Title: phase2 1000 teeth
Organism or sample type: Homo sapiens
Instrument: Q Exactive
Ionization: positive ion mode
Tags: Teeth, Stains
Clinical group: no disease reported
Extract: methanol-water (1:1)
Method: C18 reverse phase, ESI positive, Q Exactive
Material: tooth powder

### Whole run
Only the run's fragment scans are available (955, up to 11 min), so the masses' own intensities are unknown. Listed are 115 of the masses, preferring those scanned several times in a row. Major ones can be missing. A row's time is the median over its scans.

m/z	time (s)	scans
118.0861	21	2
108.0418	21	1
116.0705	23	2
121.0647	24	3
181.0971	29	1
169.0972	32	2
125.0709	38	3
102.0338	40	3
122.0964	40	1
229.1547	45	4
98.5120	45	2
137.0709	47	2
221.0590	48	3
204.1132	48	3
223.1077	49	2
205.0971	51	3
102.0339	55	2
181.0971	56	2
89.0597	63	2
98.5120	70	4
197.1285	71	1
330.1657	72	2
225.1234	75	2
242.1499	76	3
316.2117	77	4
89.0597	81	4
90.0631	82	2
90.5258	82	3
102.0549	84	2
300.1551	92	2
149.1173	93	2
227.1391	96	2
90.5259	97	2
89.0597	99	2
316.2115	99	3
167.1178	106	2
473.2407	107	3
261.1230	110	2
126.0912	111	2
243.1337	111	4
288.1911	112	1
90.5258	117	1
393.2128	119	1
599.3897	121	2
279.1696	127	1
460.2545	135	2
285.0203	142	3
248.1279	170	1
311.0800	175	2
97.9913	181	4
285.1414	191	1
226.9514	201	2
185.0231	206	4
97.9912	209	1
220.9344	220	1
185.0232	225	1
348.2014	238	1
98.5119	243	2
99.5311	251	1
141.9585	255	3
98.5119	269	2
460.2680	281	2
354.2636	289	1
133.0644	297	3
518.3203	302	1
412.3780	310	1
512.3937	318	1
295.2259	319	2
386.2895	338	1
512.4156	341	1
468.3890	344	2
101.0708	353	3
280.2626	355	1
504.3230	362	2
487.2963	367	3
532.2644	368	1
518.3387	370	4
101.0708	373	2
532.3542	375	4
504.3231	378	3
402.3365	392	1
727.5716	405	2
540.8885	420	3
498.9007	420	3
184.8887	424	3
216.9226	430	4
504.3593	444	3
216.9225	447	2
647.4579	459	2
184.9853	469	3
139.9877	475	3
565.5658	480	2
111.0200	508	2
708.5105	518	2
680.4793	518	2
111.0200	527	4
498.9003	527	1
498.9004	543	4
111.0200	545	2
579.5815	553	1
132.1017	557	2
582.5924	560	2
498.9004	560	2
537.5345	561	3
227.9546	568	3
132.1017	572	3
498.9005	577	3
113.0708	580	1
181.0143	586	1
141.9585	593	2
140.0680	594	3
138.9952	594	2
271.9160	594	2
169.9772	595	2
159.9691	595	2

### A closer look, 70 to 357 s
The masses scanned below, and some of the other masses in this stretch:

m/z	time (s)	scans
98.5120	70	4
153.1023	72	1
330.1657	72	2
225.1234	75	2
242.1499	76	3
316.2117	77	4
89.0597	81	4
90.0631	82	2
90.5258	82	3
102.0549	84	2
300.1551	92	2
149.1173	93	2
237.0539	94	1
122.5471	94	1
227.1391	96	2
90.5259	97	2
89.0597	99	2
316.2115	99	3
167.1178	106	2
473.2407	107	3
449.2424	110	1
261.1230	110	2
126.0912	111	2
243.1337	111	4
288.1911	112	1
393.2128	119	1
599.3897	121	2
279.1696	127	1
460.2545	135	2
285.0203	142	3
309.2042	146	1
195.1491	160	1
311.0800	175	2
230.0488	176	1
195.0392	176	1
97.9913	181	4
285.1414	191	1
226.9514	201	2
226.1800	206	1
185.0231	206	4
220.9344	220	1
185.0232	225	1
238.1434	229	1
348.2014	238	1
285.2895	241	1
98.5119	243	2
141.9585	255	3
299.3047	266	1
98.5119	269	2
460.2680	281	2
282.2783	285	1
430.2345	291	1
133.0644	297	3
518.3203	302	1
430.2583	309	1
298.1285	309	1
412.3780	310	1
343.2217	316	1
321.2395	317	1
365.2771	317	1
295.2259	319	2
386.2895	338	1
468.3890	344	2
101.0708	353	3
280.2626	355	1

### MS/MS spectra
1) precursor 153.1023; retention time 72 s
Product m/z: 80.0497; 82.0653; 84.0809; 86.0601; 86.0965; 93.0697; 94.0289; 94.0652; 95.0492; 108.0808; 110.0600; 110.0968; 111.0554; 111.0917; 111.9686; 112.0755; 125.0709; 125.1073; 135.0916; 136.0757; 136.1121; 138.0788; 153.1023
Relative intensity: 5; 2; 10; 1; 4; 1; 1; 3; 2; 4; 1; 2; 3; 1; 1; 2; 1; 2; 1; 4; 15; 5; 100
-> Likely formula C8H12N2O ([M+H]+, ion C8H13N2O+). Estimated probability 0.94.
Assigned peaks: 80.0497 = C5H6N+ (C3H7NO lost) | 82.0653 = C5H8N+ (C3H5NO lost) | 84.0809 = C5H10N+ (C3H3NO lost) | 86.0601 = C4H8NO+ (C4H5N lost) | 86.0965 = C5H12N+ (C3HNO lost) | 93.0697 = C7H9+ (CH4N2O lost) | 94.0289 = C5H4NO+ (C3H9N lost) | 94.0652 = C6H8N+ (C2H5NO lost) | 95.0492 = C6H7O+ (C2H6N2 lost) | 108.0808 = C7H10N+ (CH3NO lost) | 110.0600 = C6H8NO+ (C2H5N lost) | 110.0968 = C7H12N+ (HNCO lost) | 111.0554 = C5H7N2O+ (C3H6 lost) | 111.0917 = C6H11N2+ (C2H2O lost) | 112.0755 = C6H10NO+ (C2H3N lost) | 125.0709 = C6H9N2O+ (C2H4 lost) | 125.1073 = C7H13N2+ (CO lost) | 135.0916 = C8H11N2+ (H2O lost) | 136.0757 = C8H10NO+ (NH3 lost) | 138.0788 = C7H10N2O+• | 153.1023 = C8H13N2O+ (precursor)

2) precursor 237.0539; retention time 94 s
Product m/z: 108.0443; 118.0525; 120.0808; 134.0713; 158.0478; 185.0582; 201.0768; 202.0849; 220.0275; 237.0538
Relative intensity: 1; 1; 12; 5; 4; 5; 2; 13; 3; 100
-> Likely formula C10H9ClN4O ([M+H]+, ion C10H10ClN4O+). Estimated probability 0.89.
Assigned peaks: 108.0443 = C6H6NO+ | 120.0808 = C8H10N+ | 134.0713 = C7H8N3+ | 201.0768 = C10H9N4O+ (HCl lost) | 202.0849 = C10H10N4O+• | 220.0275 = C10H7ClN3O+ (NH3 lost) | 237.0538 = C10H10ClN4O+ (precursor)

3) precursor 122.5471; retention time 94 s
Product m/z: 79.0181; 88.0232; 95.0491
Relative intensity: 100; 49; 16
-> No annotation.

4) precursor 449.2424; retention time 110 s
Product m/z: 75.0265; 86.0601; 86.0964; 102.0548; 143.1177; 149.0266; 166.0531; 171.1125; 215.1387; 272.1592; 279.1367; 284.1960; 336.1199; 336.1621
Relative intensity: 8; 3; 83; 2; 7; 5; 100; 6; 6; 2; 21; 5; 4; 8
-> Likely formula C19H36N4O6S ([M+H]+, ion C19H37N4O6S+). Estimated probability 0.82. Class: Polypeptides.
Assigned peaks: 75.0265 = C3H7S+ | 86.0964 = C5H12N+ | 143.1177 = C7H15N2O+ | 149.0266 = C5H9O3S+ | 166.0531 = C5H12NO3S+ | 171.1125 = C8H15N2O2+ | 215.1387 = C10H19N2O3+ | 279.1367 = C11H23N2O4S+ | 284.1960 = C14H26N3O3+ | 336.1621 = C18H26NO3S+
Structure candidates for C19H36N4O6S [M+H]+, most likely first: CC(C)CC(N)C(=O)NCC(=O)NC(CC(C)C)C(=O)NC(CCS(C)=O)C(=O)O (in silico) 8% | CCC(C)C(N)C(=O)NCC(=O)NC(CC(C)C)C(=O)NC(CCS(C)=O)C(=O)O (in silico) 3% | none of these 89%

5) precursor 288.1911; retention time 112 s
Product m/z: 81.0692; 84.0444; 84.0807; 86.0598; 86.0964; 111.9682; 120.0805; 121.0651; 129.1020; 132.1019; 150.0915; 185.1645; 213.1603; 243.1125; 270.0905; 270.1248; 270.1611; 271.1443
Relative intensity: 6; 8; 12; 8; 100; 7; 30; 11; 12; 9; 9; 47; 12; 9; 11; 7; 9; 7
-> Tentative composition C13H26N3O4+. This scan alone may not settle the call. Estimated probability 0.69.
Assigned peaks: 81.0692 = C6H9+ | 84.0444 = C4H6NO+ | 84.0807 = C5H10N+ | 86.0598 = C4H8NO+ | 86.0964 = C5H12N+ | 120.0805 = C8H10N+ | 121.0651 = C8H9O+ | 129.1020 = C6H13N2O+ | 132.1019 = C6H14NO2+ | 150.0915 = C9H12NO+ | 185.1645 = C10H21N2O+ | 213.1603 = C11H21N2O2+ (C2H5NO2 lost)
Structure candidates for C13H25N3O4 [M+H]+, most likely first: Gly-Val-Ile, CCC(C)C(NC(=O)C(NC(=O)CN)C(C)C)C(=O)O 12% | CCC(C)C(NC(=O)C(CC(C)C)NC(N)=O)C(=O)O 5% | Gly-Ile-Val, CCC(C)C(NC(=O)CN)C(=O)NC(C(=O)O)C(C)C 3% | Val-Gly-Ile, CCC(C)C(NC(=O)CNC(=O)C(N)C(C)C)C(=O)O 3% | none of these 77%

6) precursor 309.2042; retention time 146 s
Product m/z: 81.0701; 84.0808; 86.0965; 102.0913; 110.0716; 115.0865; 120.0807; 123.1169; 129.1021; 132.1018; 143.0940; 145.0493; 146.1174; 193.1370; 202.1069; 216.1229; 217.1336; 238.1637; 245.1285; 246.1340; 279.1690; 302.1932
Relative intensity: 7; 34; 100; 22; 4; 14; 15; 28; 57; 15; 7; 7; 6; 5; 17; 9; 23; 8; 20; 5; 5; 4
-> Small ions: 123.1169 C9H15+, 120.0807 C8H10N+, 115.0865 C5H11N2O+, 102.0913 C5H12NO+, 86.0965 C5H12N+, 84.0808 C5H10N+, 81.0701 C6H9+. Commonly read as 120.0807 (phenylalanine immonium), 86.0965 (leucine or isoleucine immonium), 84.0808 (lysine or pipecolate immonium), though other structures fit.

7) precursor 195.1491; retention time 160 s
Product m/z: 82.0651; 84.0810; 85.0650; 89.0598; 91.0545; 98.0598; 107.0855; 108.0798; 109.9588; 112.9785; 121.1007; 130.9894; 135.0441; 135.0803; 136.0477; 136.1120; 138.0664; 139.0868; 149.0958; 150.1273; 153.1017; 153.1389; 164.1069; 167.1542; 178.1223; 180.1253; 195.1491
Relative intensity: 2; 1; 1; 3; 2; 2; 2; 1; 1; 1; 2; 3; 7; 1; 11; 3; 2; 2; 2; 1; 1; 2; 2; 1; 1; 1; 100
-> Tentative composition C11H19N2O+.

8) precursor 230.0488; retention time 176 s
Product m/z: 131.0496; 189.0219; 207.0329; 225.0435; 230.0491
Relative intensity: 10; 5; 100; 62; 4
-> Likely siloxane background ion. Estimated probability 0.95.

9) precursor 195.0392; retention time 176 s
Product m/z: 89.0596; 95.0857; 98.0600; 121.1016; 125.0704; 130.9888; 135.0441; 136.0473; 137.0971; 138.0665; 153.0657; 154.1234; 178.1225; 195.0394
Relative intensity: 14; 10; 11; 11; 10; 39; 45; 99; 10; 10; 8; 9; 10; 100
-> Small ions: 98.0600 C5H8NO+.

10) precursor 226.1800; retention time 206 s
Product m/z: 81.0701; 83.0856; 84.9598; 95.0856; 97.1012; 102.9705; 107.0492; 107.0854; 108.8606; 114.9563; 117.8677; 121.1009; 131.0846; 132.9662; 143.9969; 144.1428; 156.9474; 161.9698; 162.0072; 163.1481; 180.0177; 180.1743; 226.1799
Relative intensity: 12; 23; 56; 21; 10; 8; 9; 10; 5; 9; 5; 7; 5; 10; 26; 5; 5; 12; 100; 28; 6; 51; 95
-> Tentative composition C13H24NO2+.

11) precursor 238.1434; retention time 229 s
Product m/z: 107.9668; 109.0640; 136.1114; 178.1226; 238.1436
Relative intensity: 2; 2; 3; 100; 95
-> Likely formula C13H19NO3 ([M+H]+, ion C13H20NO3+). Estimated probability 0.85.
Assigned peaks: 178.1226 = C11H16NO+ (C2H4O2 lost) | 238.1436 = C13H20NO3+ (precursor)

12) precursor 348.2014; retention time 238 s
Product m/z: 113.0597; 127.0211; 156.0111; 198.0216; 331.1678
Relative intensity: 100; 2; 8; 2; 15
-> Tentatively Tetraethylene glycol dimethacrylate, C=C(C)C(=O)OCCOCCOCCOCCOC(=O)C(=C)C (C16H26O7, [M+NH4]+). Estimated probability 0.51. Class: Carboxylic acids and derivatives.
Assigned peaks: 113.0597 = C6H9O2+
Structure candidates for C16H26O7 [M+NH4]+, most likely first: Tetraethylene glycol dimethacrylate, C=C(C)C(=O)OCCOCCOCCOCCOC(=O)C(=C)C 51% | none of these 49%

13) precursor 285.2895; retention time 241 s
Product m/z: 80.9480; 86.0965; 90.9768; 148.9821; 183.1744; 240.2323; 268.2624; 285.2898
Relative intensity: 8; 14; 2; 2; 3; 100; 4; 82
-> [M+H]+ of C17H36N2O; probably N-[3-(Dimethylamino)propyl]dodecanamide, CCCCCCCCCCCC(=O)NCCCN(C)C or a near isomer. Estimated probability 0.87. Class: Fatty Acyls.
Assigned peaks: 86.0965 = C5H12N+ | 240.2323 = C15H30NO+ (C2H7N lost) | 268.2624 = C17H34NO+ (NH3 lost) | 285.2898 = C17H37N2O+ (precursor)

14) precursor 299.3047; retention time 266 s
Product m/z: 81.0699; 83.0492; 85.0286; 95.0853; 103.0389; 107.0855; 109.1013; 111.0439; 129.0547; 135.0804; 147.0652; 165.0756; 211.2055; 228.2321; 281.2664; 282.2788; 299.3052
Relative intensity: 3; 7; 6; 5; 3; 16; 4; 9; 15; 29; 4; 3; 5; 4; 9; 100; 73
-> Tentatively N-(4-aminobutyl)tetradecanamide, CCCCCCCCCCCCCC(=O)NCCCCN or a related isomer (C18H38N2O, [M+H]+). Estimated probability 0.70.
Assigned peaks: 83.0492 = C5H7O+ | 95.0853 = C7H11+ | 107.0855 = C8H11+ | 211.2055 = C14H27O+ (C4H12N2 lost) | 282.2788 = C18H36NO+ (NH3 lost) | 299.3052 = C18H39N2O+ (precursor)
Structure candidates for C18H38N2O [M+H]+, most likely first: N-(4-aminobutyl)tetradecanamide, CCCCCCCCCCCCCC(=O)NCCCCN 29% | none of these 71%

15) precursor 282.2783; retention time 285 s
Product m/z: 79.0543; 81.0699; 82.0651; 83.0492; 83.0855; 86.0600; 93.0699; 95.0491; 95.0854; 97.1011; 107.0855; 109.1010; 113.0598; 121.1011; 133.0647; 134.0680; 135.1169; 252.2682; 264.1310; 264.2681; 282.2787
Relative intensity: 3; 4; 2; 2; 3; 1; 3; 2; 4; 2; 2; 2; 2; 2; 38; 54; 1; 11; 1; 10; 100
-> Tentative composition C18H36NO+.

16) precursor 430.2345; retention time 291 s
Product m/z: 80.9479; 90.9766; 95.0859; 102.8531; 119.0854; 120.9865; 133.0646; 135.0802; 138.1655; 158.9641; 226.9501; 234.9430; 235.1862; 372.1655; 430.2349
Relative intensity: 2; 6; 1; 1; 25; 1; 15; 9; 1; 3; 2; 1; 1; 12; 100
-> Likely formula C26H33NO3 ([M+Na]+, ion C26H33NNaO3+). Another ion of the same compound would help confirm this. Estimated probability 0.82.
Assigned peaks: 95.0859 = C7H11+ | 119.0854 = C9H11+ | 133.0646 = C9H9O+ | 135.0802 = C9H11O+ | 430.2349 = C26H33NNaO3+ (precursor)

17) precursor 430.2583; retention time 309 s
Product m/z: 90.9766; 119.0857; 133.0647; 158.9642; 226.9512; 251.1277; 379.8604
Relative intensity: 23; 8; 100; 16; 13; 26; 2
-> Formula candidates: C25H36NO5+, score 0.58. If C25H36NO5+: fragment formulas: 251.1277 C14H19O4+, 133.0647 C9H9O+, 119.0857 C9H11+.

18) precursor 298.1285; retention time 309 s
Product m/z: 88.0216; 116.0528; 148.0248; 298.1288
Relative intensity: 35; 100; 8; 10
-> Tentative composition C15H24NOS2+. Estimated probability 0.51.
Assigned peaks: 88.0216 = C3H6NS+ | 116.0528 = C5H10NS+ | 148.0248 = C5H10NS2+ | 298.1288 = C15H24NOS2+ (precursor)

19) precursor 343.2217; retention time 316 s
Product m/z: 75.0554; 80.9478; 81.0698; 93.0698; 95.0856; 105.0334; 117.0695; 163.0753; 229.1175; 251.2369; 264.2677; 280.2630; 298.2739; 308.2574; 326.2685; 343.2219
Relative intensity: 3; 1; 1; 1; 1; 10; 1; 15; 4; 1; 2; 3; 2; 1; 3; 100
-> Formula candidates: C17H31N2O5+, score 0.48. Small ions: 75.0554 C2H7N2O+.

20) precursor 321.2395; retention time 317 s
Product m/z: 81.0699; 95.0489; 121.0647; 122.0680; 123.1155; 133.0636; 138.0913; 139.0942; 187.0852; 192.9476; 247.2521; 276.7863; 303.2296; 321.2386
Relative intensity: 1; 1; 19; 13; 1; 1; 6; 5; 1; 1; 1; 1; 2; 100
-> Likely formula C18H34O3 ([M+Na]+, ion C18H34NaO3+).

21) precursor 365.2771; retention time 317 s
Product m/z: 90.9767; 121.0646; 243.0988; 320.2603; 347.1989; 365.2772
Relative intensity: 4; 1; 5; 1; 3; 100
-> The ion is C19H38N2NaO3+. Another ion of the same compound would help confirm this.

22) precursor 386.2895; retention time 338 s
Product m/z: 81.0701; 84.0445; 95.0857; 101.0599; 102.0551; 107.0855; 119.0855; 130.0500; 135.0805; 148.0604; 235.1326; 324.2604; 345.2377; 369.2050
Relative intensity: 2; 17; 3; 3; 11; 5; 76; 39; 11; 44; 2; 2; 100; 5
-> Tentatively N-Palmitoyl glutamic acid, CCCCCCCCCCCCCCCC(=O)NC(CCC(=O)O)C(=O)O or a related isomer (C21H39NO5, [M+H]+). Estimated probability 0.66. Class: Carboxylic acids and derivatives.
Assigned peaks: 84.0445 = C4H6NO+ | 102.0551 = C4H8NO2+ | 107.0855 = C8H11+ | 119.0855 = C9H11+ | 130.0500 = C5H8NO3+ | 135.0805 = C9H11O+ | 148.0604 = C5H10NO4+

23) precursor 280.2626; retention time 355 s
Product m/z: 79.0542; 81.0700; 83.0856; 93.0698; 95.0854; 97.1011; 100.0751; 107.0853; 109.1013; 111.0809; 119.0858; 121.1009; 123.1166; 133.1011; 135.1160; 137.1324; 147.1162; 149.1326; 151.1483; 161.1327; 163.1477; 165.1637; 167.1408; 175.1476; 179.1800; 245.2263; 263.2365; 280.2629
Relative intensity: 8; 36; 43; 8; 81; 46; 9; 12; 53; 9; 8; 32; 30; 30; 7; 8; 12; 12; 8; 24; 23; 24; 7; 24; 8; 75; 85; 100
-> A weak lead: FA 18:2 amide, C18H33NO, [M+H]+. Estimated probability 0.69.
Assigned peaks: 79.0542 = C6H7+ | 81.0700 = C6H9+ | 83.0856 = C6H11+ | 93.0698 = C7H9+ | 95.0854 = C7H11+ | 97.1011 = C7H13+ | 100.0751 = C5H10NO+ | 107.0853 = C8H11+ | 109.1013 = C8H13+ | 111.0809 = C7H11O+ | 119.0858 = C9H11+ | 121.1009 = C9H13+ | 123.1166 = C9H15+ | 133.1011 = C10H13+ | 135.1160 = C10H15+ | 137.1324 = C10H17+ | 147.1162 = C11H15+ | 149.1326 = C11H17+ | 151.1483 = C11H19+ | 163.1477 = C12H19+ | 165.1637 = C12H21+ | 179.1800 = C13H23+ | 245.2263 = C18H29+ (H2O + NH3 lost) | 263.2365 = C18H31O+ (NH3 lost) | 280.2629 = C18H34NO+ (precursor)

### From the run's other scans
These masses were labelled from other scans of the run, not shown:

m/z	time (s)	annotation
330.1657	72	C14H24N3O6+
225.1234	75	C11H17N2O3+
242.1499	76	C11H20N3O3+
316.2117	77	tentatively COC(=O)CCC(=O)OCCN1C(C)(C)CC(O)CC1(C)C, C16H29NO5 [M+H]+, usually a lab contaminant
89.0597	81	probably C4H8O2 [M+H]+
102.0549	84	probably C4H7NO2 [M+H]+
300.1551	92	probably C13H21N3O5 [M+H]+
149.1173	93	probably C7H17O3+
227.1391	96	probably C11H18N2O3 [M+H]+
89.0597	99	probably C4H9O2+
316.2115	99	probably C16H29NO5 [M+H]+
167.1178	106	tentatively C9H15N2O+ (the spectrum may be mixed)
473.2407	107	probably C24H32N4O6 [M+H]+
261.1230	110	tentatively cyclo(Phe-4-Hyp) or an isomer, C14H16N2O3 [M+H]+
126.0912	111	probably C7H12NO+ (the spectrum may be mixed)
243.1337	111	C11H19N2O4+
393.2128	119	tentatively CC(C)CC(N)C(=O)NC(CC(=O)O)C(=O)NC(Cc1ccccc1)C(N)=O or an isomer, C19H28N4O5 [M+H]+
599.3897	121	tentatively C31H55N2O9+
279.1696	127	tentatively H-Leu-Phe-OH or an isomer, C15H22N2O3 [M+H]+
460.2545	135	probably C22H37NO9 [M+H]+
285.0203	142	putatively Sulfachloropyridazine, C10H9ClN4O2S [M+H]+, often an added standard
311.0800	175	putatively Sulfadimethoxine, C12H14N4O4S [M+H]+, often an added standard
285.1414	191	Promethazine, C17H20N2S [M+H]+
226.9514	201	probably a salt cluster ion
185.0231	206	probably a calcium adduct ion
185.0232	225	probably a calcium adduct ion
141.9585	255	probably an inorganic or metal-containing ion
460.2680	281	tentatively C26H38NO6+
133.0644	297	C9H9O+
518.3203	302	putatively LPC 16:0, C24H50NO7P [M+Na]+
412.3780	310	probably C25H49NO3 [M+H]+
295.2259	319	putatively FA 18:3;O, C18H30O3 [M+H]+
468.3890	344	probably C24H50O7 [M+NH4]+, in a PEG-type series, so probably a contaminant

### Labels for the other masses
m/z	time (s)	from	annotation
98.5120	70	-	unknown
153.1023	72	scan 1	probably C8H12N2O [M+H]+
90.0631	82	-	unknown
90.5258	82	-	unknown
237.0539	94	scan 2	probably C10H9ClN4O [M+H]+
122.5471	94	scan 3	unknown
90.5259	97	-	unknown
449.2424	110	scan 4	probably C19H36N4O6S [M+H]+
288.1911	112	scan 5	tentatively C13H26N3O4+
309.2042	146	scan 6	unknown
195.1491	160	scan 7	tentatively C11H19N2O+
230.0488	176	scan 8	probably a siloxane background ion
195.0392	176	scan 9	unknown
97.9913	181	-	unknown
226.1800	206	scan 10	tentatively C13H24NO2+
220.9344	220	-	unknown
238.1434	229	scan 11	probably C13H19NO3 [M+H]+
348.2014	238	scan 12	tentatively Tetraethylene glycol dimethacrylate, C16H26O7 [M+NH4]+, usually a lab contaminant
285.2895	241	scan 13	likely N-[3-(Dimethylamino)propyl]dodecanamide or an isomer, C17H36N2O [M+H]+, usually a lab contaminant
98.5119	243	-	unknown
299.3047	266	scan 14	tentatively N-(4-aminobutyl)tetradecanamide or an isomer, C18H38N2O [M+H]+
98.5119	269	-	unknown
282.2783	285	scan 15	tentatively C18H36NO+
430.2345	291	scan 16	probably C26H33NO3 [M+Na]+
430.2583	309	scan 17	unknown
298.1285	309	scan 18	tentatively C15H24NOS2+
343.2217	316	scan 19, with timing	probably [M+2Na-H]+ of the molecule that gives 321.2395 (C18H34O3)
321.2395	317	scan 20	probably C18H34O3 [M+Na]+
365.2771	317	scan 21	probably C19H38N2NaO3+
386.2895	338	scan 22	tentatively N-Palmitoyl glutamic acid or an isomer, C21H39NO5 [M+H]+
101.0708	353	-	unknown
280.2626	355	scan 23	tentatively FA 18:2 amide, C18H33NO [M+H]+

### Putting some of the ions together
- At 317 s, 2 masses probably come from one molecule, C18H34O3: 321.2395 [M+Na]+ and 343.2217 [M+2Na-H]+.